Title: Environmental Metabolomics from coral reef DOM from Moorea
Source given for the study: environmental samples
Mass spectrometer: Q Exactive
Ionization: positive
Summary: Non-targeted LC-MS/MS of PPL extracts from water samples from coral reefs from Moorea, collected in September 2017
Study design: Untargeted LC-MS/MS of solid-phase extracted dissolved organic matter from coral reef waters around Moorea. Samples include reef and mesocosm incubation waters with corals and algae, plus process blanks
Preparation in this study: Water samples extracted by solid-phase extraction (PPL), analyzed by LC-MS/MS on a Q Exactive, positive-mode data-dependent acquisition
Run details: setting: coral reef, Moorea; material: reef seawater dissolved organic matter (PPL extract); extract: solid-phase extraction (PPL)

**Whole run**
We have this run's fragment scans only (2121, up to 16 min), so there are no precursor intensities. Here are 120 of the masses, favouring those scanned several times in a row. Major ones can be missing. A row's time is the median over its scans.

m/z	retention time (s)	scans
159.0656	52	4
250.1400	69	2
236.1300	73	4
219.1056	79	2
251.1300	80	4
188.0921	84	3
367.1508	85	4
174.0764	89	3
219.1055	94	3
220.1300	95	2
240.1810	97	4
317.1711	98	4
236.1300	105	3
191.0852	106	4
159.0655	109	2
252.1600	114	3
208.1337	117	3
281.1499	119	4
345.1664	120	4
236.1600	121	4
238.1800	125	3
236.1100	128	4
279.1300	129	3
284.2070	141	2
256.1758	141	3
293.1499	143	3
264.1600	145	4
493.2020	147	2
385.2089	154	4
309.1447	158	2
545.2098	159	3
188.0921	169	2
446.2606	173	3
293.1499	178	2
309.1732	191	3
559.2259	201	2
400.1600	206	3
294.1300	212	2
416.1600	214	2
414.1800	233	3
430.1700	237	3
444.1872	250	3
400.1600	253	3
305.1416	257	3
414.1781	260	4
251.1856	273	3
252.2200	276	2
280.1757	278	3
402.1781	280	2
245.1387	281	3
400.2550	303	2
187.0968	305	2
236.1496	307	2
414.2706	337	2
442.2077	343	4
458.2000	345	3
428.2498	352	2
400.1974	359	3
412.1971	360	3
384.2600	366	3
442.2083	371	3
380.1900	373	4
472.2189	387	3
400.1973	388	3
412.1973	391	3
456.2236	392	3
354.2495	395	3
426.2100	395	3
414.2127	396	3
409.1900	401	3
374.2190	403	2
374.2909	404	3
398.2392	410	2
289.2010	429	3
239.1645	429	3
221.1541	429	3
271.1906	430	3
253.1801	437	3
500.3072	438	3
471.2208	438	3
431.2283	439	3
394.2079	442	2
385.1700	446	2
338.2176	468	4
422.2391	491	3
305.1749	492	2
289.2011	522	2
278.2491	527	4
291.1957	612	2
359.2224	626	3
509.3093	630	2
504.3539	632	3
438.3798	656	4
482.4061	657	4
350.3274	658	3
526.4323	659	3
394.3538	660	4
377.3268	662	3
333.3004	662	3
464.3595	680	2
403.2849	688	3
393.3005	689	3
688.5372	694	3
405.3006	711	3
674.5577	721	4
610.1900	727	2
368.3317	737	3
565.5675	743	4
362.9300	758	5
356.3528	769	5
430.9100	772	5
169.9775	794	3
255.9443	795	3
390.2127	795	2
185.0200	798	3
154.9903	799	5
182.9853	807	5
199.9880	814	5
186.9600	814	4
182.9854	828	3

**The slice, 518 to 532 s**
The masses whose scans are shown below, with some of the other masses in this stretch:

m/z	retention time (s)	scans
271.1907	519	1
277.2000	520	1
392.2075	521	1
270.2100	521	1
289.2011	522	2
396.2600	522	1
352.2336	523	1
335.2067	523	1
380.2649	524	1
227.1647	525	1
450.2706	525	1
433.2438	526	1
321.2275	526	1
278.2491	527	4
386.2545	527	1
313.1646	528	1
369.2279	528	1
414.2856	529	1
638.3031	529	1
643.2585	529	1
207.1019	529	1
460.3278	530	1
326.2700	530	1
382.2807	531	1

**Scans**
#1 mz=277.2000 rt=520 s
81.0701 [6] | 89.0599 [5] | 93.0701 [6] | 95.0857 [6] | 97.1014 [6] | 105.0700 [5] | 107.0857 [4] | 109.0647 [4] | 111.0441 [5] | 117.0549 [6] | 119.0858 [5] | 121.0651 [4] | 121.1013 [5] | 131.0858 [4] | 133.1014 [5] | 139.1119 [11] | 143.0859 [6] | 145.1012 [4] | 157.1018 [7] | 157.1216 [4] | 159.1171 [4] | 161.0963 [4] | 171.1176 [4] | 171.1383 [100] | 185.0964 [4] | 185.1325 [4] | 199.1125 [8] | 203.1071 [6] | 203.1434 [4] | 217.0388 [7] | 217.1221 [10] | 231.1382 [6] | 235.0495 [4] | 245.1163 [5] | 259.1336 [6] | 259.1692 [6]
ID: Fragments with one fitting formula: 171.1383 C10H19O2+, 117.0549 C5H9O3+, 97.1014 C7H13+, 95.0857 C7H11+, 93.0701 C7H9+, 81.0701 C6H9+. Formula: undetermined. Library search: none.

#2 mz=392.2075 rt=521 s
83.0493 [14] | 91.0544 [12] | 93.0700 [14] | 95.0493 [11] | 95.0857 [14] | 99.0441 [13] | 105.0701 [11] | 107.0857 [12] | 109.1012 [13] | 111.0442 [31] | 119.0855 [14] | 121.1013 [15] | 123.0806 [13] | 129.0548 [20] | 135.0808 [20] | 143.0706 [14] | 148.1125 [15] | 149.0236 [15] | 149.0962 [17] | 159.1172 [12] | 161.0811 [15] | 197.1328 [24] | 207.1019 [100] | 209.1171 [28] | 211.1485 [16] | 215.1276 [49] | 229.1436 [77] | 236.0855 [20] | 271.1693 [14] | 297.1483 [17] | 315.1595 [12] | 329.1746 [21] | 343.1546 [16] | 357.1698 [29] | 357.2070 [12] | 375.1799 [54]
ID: Ion C21H30NO6+, likely [M+NH4]+ of C21H26O6; structure open.
Peaks:
  375.1799 C21H27O6+ loss of NH3
  357.1698 C21H25O5+ loss of H2O + NH3
  343.1546 C20H23O5+
  329.1746 C20H25O4+ loss of CH5NO2
  315.1595 C19H23O4+ loss of C2H7NO2
  297.1483 C19H21O3+
  271.1693 C18H23O2+ loss of C3H7NO4
  229.1436 C12H21O4+ loss of C9H9NO2
  215.1276 C11H19O4+ loss of C10H11NO2
  211.1485 C16H19+ loss of C5H11NO6
  209.1171 C12H17O3+ loss of C9H13NO3
  207.1019 C12H15O3+ loss of C9H15NO3
  197.1328 C15H17+ loss of C6H13NO6
  161.0811 C7H13O4+
  159.1172 C12H15+
  149.0962 C10H13O+
  149.0236 C8H5O3+
  143.0706 C7H11O3+
  135.0808 C9H11O+
  129.0548 C6H9O3+
  123.0806 C8H11O+
  121.1013 C9H13+
  119.0855 C9H11+
  111.0442 C6H7O2+
  109.1012 C8H13+
  107.0857 C8H11+
  105.0701 C8H9+
  99.0441 C5H7O2+
  95.0857 C7H11+
  95.0493 C6H7O+
  93.0700 C7H9+
  91.0544 C7H7+
  83.0493 C5H7O+

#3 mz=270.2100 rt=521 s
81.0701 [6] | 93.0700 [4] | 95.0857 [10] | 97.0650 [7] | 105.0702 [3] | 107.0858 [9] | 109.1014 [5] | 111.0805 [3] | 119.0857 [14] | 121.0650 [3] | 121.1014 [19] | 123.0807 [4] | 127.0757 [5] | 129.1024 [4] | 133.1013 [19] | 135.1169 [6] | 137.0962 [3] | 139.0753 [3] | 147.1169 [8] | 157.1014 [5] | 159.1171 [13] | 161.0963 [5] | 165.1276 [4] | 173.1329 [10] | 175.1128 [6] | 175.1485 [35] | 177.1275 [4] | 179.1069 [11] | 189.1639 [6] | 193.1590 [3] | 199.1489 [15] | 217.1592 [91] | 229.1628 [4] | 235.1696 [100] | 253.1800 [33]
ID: Formula: undetermined. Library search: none.

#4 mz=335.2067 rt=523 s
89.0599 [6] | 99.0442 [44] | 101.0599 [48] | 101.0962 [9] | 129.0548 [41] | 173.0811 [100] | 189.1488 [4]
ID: Ion C16H31O7+, likely [M+H]+ of C16H30O7; structure open.
Ranked candidates for C16H30O7 [M+H]+:
  CCCCOCCOCCOCCOC(=O)CCCC(=O)OC (in silico): 15%
  something else: 85%
Peaks:
  189.1488 C10H21O3+ loss of C6H10O4
  173.0811 C8H13O4+ loss of C8H18O3
  129.0548 C6H9O3+
  101.0962 C6H13O+
  101.0599 C5H9O2+
  99.0442 C5H7O2+
  89.0599 C4H9O2+

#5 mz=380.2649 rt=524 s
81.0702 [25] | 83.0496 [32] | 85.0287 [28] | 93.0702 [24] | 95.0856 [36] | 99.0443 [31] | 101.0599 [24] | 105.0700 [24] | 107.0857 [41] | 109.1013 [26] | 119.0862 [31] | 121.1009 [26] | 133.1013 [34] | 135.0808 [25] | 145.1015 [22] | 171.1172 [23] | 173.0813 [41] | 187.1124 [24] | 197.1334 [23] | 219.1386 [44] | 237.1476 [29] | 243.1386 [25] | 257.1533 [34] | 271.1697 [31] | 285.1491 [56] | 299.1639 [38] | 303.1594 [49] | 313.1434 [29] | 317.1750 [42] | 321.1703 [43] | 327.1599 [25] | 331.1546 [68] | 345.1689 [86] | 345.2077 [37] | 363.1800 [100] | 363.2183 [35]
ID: Ion formula C18H38NO7+; adduct and structure open. A better scan would help confirm this. Some main peaks are unassigned, so the spectrum may be mixed.

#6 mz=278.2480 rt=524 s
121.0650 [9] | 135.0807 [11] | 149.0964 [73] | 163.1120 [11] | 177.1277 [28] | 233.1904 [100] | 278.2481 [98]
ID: Ion formula C18H32NO+; adduct and structure open.
Peaks:
  278.2481 precursor
  233.1904 C16H25O+ loss of C2H7N
  177.1277 C12H17O+ loss of C6H15N
  163.1120 C11H15O+ loss of C7H17N
  149.0964 C10H13O+ loss of C8H19N
  135.0807 C9H11O+ loss of C9H21N
  121.0650 C8H9O+ loss of C10H23N

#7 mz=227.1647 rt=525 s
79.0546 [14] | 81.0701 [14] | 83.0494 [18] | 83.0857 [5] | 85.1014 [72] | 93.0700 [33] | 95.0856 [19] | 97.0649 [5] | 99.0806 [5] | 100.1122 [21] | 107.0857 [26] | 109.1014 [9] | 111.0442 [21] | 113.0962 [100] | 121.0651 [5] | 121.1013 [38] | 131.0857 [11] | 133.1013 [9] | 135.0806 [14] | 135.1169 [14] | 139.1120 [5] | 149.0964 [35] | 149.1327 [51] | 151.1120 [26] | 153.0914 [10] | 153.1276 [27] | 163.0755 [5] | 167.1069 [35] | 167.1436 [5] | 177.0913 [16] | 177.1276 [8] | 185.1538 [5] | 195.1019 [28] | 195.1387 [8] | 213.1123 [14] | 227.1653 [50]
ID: Ion formula C13H23O3+; adduct and structure open.
Peaks:
  227.1653 precursor
  195.1387 C12H19O2+ loss of CH4O
  185.1538 C11H21O2+ loss of C2H2O
  177.1276 C12H17O+
  167.1436 C11H19O+ loss of C2H4O2
  167.1069 C10H15O2+ loss of C3H8O
  153.1276 C10H17O+ loss of C3H6O2
  153.0914 C9H13O2+ loss of C4H10O
  151.1120 C10H15O+ loss of C3H8O2
  149.1327 C11H17+ loss of C2H6O3
  149.0964 C10H13O+
  139.1120 C9H15O+ loss of C4H8O2
  135.1169 C10H15+ loss of C3H8O3
  133.1013 C10H13+
  131.0857 C10H11+
  121.1013 C9H13+ loss of C4H10O3
  121.0651 C8H9O+
  113.0962 C7H13O+ loss of C6H10O2
  111.0442 C6H7O2+ loss of C7H16O
  109.1014 C8H13+ loss of C5H10O3
  107.0857 C8H11+ loss of C5H12O3
  99.0806 C6H11O+ loss of C7H12O2
  97.0649 C6H9O+ loss of C7H14O2
  95.0856 C7H11+ loss of C6H12O3
  93.0700 C7H9+ loss of C6H14O3
  85.1014 C6H13+ loss of C7H10O3
  83.0857 C6H11+ loss of C7H12O3
  83.0494 C5H7O+ loss of C8H16O2
  81.0701 C6H9+ loss of C7H14O3
  79.0546 C6H7+ loss of C7H16O3

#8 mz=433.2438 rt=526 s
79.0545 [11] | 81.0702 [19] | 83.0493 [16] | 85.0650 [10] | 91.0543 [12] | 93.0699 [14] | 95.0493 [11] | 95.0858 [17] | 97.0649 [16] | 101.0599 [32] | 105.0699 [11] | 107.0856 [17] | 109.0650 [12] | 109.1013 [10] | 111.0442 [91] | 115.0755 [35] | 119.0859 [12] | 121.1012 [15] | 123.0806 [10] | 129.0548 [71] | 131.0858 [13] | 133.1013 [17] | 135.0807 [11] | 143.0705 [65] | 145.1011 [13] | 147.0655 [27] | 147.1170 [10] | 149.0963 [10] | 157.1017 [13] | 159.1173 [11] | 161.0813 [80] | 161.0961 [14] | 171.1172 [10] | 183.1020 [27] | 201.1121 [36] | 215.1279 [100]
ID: Ion C21H37O9+, likely [M+H]+ of C21H36O9; structure open.
Peaks:
  215.1279 C11H19O4+
  201.1121 C10H17O4+
  183.1020 C10H15O3+
  171.1172 C13H15+
  161.0961 C11H13O+
  161.0813 C7H13O4+
  159.1173 C12H15+
  157.1017 C12H13+
  149.0963 C10H13O+
  147.1170 C11H15+
  147.0655 C6H11O4+
  145.1011 C11H13+
  143.0705 C7H11O3+
  135.0807 C9H11O+
  133.1013 C10H13+
  131.0858 C10H11+
  129.0548 C6H9O3+
  123.0806 C8H11O+
  121.1012 C9H13+
  119.0859 C9H11+
  115.0755 C6H11O2+
  111.0442 C6H7O2+
  109.1013 C8H13+
  109.0650 C7H9O+
  107.0856 C8H11+
  105.0699 C8H9+
  101.0599 C5H9O2+
  97.0649 C6H9O+
  95.0858 C7H11+
  95.0493 C6H7O+
  93.0699 C7H9+
  91.0543 C7H7+
  85.0650 C5H9O+
  83.0493 C5H7O+
  81.0702 C6H9+
  79.0545 C6H7+

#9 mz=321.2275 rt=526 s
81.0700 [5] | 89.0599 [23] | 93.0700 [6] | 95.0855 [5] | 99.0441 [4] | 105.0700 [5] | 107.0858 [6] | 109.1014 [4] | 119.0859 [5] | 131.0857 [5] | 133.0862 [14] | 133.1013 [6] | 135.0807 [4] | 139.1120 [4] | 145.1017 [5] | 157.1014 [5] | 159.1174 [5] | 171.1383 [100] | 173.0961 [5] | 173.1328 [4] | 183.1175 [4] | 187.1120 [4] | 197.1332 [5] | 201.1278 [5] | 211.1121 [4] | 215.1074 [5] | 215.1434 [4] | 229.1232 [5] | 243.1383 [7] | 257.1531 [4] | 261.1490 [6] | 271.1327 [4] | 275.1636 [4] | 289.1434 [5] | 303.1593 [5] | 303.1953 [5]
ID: Ion C16H33O6+, likely [M+H]+ of C16H32O6; structure open.
Ranked candidates for C16H32O6 [M+H]+:
  2-[2-[2-(2-hydroxyethoxy)ethoxy]ethoxy]ethyl octanoate, CCCCCCCC(=O)OCCOCCOCCOCCO: 38%
  CCCCC(CC)C(=O)OCCOCCOCCOCCO: 9%
  something else: 53%
Peaks:
  173.1328 C13H17+
  173.0961 C12H13O+
  171.1383 C10H19O2+ loss of C6H14O4
  159.1174 C12H15+
  157.1014 C12H13+
  145.1017 C11H13+
  139.1120 C9H15O+
  133.1013 C10H13+
  133.0862 C6H13O3+ loss of C10H20O3
  131.0857 C10H11+
  119.0859 C9H11+
  109.1014 C8H13+
  107.0858 C8H11+
  105.0700 C8H9+
  95.0855 C7H11+
  93.0700 C7H9+
  89.0599 C4H9O2+
  81.0700 C6H9+

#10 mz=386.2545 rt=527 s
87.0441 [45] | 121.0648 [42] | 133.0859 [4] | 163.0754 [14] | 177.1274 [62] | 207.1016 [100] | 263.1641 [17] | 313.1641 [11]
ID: Ion formula C20H36NO6+; adduct and structure open. Class: Benzene and substituted derivatives.
Peaks:
  313.1641 C16H25O6+ loss of C4H11N
  207.1016 C12H15O3+
  177.1274 C12H17O+
  163.0754 C10H11O2+
  121.0648 C8H9O+
  87.0441 C4H7O2+

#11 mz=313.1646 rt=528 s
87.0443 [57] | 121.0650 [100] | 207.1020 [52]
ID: Ion C16H25O6+, likely [M+H]+ of C16H24O6; structure open.
Ranked candidates for C16H24O6 [M+H]+:
  COc1ccc(CCC(=O)OCCOCCOCCO)cc1 (in silico): 16%
  something else: 84%
Peaks:
  207.1020 C12H15O3+ loss of C4H10O3
  121.0650 C8H9O+ loss of C8H16O5
  87.0443 C4H7O2+

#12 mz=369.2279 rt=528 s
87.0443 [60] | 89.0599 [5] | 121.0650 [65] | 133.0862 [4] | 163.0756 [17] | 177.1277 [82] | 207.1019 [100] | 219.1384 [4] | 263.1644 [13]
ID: Ion formula C20H33O6+; adduct and structure open. Class: Benzene and substituted derivatives.
Peaks:
  263.1644 C16H23O3+ loss of C4H10O3
  219.1384 C14H19O2+ loss of C6H14O4
  207.1019 C12H15O3+ loss of C8H18O3
  177.1277 C12H17O+ loss of C8H16O5
  163.0756 C10H11O2+
  133.0862 C6H13O3+
  121.0650 C8H9O+
  89.0599 C4H9O2+
  87.0443 C4H7O2+

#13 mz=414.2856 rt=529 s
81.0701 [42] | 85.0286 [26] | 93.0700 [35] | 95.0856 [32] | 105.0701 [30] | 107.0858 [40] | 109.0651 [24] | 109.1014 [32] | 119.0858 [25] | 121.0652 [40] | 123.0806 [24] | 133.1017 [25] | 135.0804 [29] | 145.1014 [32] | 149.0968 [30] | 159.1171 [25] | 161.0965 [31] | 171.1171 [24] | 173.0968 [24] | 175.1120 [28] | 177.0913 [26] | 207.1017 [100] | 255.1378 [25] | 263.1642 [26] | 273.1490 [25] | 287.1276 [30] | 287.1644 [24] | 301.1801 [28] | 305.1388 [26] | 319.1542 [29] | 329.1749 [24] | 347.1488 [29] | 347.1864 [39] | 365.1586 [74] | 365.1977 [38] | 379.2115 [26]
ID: Ion formula probably C22H40NO6+.
Peaks:
  301.1801 C19H25O3+
  207.1017 C12H15O3+
  177.0913 C11H13O2+
  175.1120 C12H15O+
  173.0968 C12H13O+
  171.1171 C13H15+
  161.0965 C11H13O+
  159.1171 C12H15+
  149.0968 C10H13O+
  145.1014 C11H13+
  135.0804 C9H11O+
  133.1017 C10H13+
  123.0806 C8H11O+
  121.0652 C8H9O+
  119.0858 C9H11+
  109.1014 C8H13+
  109.0651 C7H9O+
  107.0858 C8H11+
  105.0701 C8H9+
  95.0856 C7H11+
  93.0700 C7H9+
  85.0286 C4H5O2+
  81.0701 C6H9+

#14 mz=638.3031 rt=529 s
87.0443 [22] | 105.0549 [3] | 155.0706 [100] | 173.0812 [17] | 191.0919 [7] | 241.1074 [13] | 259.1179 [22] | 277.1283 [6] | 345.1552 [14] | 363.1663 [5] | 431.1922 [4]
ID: [M+NH4]+ of C28H44O15, probably CC(O)CC(=O)OC(C)CC(=O)OC(C)CC(=O)OC(C)CC(=O)OC(C)CC(=O)OC(C)CC(=O)OC(C)CC(=O)O.
Ranked candidates for C28H44O15 [M+NH4]+:
  CC(O)CC(=O)OC(C)CC(=O)OC(C)CC(=O)OC(C)CC(=O)OC(C)CC(=O)OC(C)CC(=O)OC(C)CC(=O)O: 75%
  something else: 25%
Peaks:
  363.1663 C16H27O9+
  345.1552 C16H25O8+
  277.1283 C12H21O7+
  259.1179 C12H19O6+
  241.1074 C12H17O5+
  191.0919 C8H15O5+
  173.0812 C8H13O4+
  155.0706 C8H11O3+
  87.0443 C4H7O2+

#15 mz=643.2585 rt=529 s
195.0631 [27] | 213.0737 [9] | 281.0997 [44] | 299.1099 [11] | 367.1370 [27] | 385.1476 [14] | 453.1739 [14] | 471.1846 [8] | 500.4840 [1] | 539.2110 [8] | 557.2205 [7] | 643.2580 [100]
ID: Elutes with scan 14, and together they fit one molecule, C28H44O15, as [M+NH4]+ there and [M+Na]+ here. [M+Na]+ of C28H44O15, probably CC(O)CC(=O)OC(C)CC(=O)OC(C)CC(=O)OC(C)CC(=O)OC(C)CC(=O)OC(C)CC(=O)OC(C)CC(=O)O.
Ranked candidates for C28H44O15 [M+Na]+:
  CC(O)CC(=O)OC(C)CC(=O)OC(C)CC(=O)OC(C)CC(=O)OC(C)CC(=O)OC(C)CC(=O)OC(C)CC(=O)O: 80%
  something else: 20%
Peaks:
  643.2580 precursor
  557.2205 C24H38NaO13+ loss of C4H6O2
  539.2110 C24H36NaO12+ loss of C4H8O3
  471.1846 C20H32NaO11+ loss of C8H12O4
  453.1739 C20H30NaO10+ loss of C8H14O5
  385.1476 C16H26NaO9+
  367.1370 C16H24NaO8+
  299.1099 C12H20NaO7+
  281.0997 C12H18NaO6+
  213.0737 C8H14NaO5+
  195.0631 C8H12NaO4+

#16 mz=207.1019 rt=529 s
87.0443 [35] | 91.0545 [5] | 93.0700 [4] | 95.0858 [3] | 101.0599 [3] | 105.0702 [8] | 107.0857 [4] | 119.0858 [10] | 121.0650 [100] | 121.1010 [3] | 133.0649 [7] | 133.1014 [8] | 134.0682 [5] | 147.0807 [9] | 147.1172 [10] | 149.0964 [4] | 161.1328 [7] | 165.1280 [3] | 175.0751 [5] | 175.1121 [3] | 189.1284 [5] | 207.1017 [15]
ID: Ion formula C12H15O3+; adduct and structure open.
Peaks:
  207.1017 precursor
  175.0751 C11H11O2+ loss of CH4O
  149.0964 C10H13O+ loss of C2H2O2
  147.0807 C10H11O+ loss of C2H4O2
  133.1014 C10H13+ loss of C2H2O3
  133.0649 C9H9O+ loss of C3H6O2
  121.0650 C8H9O+ loss of C4H6O2
  119.0858 C9H11+ loss of C3H4O3
  105.0702 C8H9+ loss of C4H6O3
  91.0545 C7H7+ loss of C5H8O3
  87.0443 C4H7O2+ loss of C8H8O

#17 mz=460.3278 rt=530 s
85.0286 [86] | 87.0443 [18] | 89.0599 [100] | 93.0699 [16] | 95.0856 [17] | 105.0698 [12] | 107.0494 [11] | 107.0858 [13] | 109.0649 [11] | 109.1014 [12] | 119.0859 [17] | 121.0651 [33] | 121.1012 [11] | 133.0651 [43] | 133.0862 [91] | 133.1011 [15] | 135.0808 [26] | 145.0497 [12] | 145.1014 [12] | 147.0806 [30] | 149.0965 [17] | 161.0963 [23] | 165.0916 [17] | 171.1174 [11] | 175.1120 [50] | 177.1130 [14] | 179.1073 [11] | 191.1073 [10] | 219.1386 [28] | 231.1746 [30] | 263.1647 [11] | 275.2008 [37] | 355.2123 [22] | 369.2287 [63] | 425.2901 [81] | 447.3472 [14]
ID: Ion C24H46NO7+, likely [M+NH4]+ of C24H42O7; structure open.
Peaks:
  425.2901 C24H41O6+ loss of H2O + NH3
  231.1746 C16H23O+
  219.1386 C14H19O2+
  191.1073 C12H15O2+
  179.1073 C11H15O2+
  175.1120 C12H15O+
  171.1174 C13H15+
  165.0916 C10H13O2+
  161.0963 C11H13O+
  149.0965 C10H13O+
  147.0806 C10H11O+
  145.1014 C11H13+
  145.0497 C6H9O4+
  135.0808 C9H11O+
  133.1011 C10H13+
  133.0651 C9H9O+
  121.1012 C9H13+
  121.0651 C8H9O+
  119.0859 C9H11+
  109.1014 C8H13+
  109.0649 C7H9O+
  107.0858 C8H11+
  107.0494 C7H7O+
  105.0698 C8H9+
  95.0856 C7H11+
  93.0699 C7H9+
  87.0443 C4H7O2+
  85.0286 C4H5O2+

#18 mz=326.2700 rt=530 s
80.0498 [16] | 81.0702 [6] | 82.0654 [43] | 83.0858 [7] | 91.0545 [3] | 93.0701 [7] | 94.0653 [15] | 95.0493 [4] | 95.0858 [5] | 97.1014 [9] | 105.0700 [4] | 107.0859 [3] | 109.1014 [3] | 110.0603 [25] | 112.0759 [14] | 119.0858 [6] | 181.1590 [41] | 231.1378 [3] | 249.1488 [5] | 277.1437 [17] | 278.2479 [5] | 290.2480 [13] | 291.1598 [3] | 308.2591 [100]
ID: Ion formula C19H36NO3+; adduct and structure open.
Peaks:
  308.2591 C19H34NO2+ loss of H2O
  290.2480 C19H32NO+ loss of 2 H2O
  278.2479 C18H32NO+ loss of CH4O2
  181.1590 C12H21O+ loss of C7H15NO2
  119.0858 C9H11+
  112.0759 C6H10NO+
  110.0603 C6H8NO+
  105.0700 C8H9+
  97.1014 C7H13+
  95.0858 C7H11+
  94.0653 C6H8N+
  93.0701 C7H9+
  83.0858 C6H11+
  82.0654 C5H8N+
  81.0702 C6H9+
  80.0498 C5H6N+

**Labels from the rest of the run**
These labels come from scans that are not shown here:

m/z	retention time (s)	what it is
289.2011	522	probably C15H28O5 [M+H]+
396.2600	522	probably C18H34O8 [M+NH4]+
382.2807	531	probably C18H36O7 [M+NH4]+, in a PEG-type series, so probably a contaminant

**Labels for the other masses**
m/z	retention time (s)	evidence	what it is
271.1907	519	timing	probably [M+H-H2O]+ of the molecule that gives 289.2011 (C15H28O5)
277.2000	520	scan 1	unlabelled
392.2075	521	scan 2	probably C21H26O6 [M+NH4]+
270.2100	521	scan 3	unlabelled
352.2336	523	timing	probably [M+NH4]+ of the molecule that gives 335.2067 (C16H30O7)
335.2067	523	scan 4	probably C16H30O7 [M+H]+
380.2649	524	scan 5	probably C18H38NO7+ (the spectrum may be mixed)
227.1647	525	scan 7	C13H23O3+
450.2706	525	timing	probably [M+NH4]+ of the molecule that gives 433.2438 (C21H36O9)
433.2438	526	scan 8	probably C21H36O9 [M+H]+
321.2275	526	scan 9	probably C16H32O6 [M+H]+
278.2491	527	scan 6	C18H32NO+
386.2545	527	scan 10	C20H36NO6+
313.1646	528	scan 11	probably C16H24O6 [M+H]+
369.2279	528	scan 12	C20H33O6+
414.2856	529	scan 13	tentatively C22H40NO6+
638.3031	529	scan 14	likely CC(O)CC(=O)OC(C)CC(=O)OC(C)CC(=O)OC(C)CC(=O)OC(C)CC(=O)OC(C)CC(=O)OC(C)CC(=O)O, C28H44O15 [M+NH4]+, usually a lab contaminant
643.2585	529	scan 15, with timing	probably [M+Na]+ of the molecule that gives 638.3031 (C28H44O15), usually a lab contaminant
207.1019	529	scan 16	C12H15O3+
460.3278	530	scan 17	probably C24H42O7 [M+NH4]+, in a PEG-type series, so probably a contaminant
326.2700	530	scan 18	C19H36NO3+

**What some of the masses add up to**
- At 522 s, 2 masses probably come from one molecule, C15H28O5: 289.2011 [M+H]+ and 271.1907 [M+H-H2O]+.
- At 523 s, 2 masses probably come from one molecule, C16H30O7: 335.2067 [M+H]+ and 352.2336 [M+NH4]+.
- At 526 s, 2 masses probably come from one molecule, C21H36O9: 433.2438 [M+H]+ and 450.2706 [M+NH4]+.
- At 529 s, 2 masses probably come from one molecule, likely CC(O)CC(=O)OC(C)CC(=O)OC(C)CC(=O)OC(C)CC(=O)OC(C)CC(=O)OC(C)CC(=O)OC(C)CC(=O)O (C28H44O15), usually a lab contaminant: 638.3031 [M+NH4]+ and 643.2585 [M+Na]+.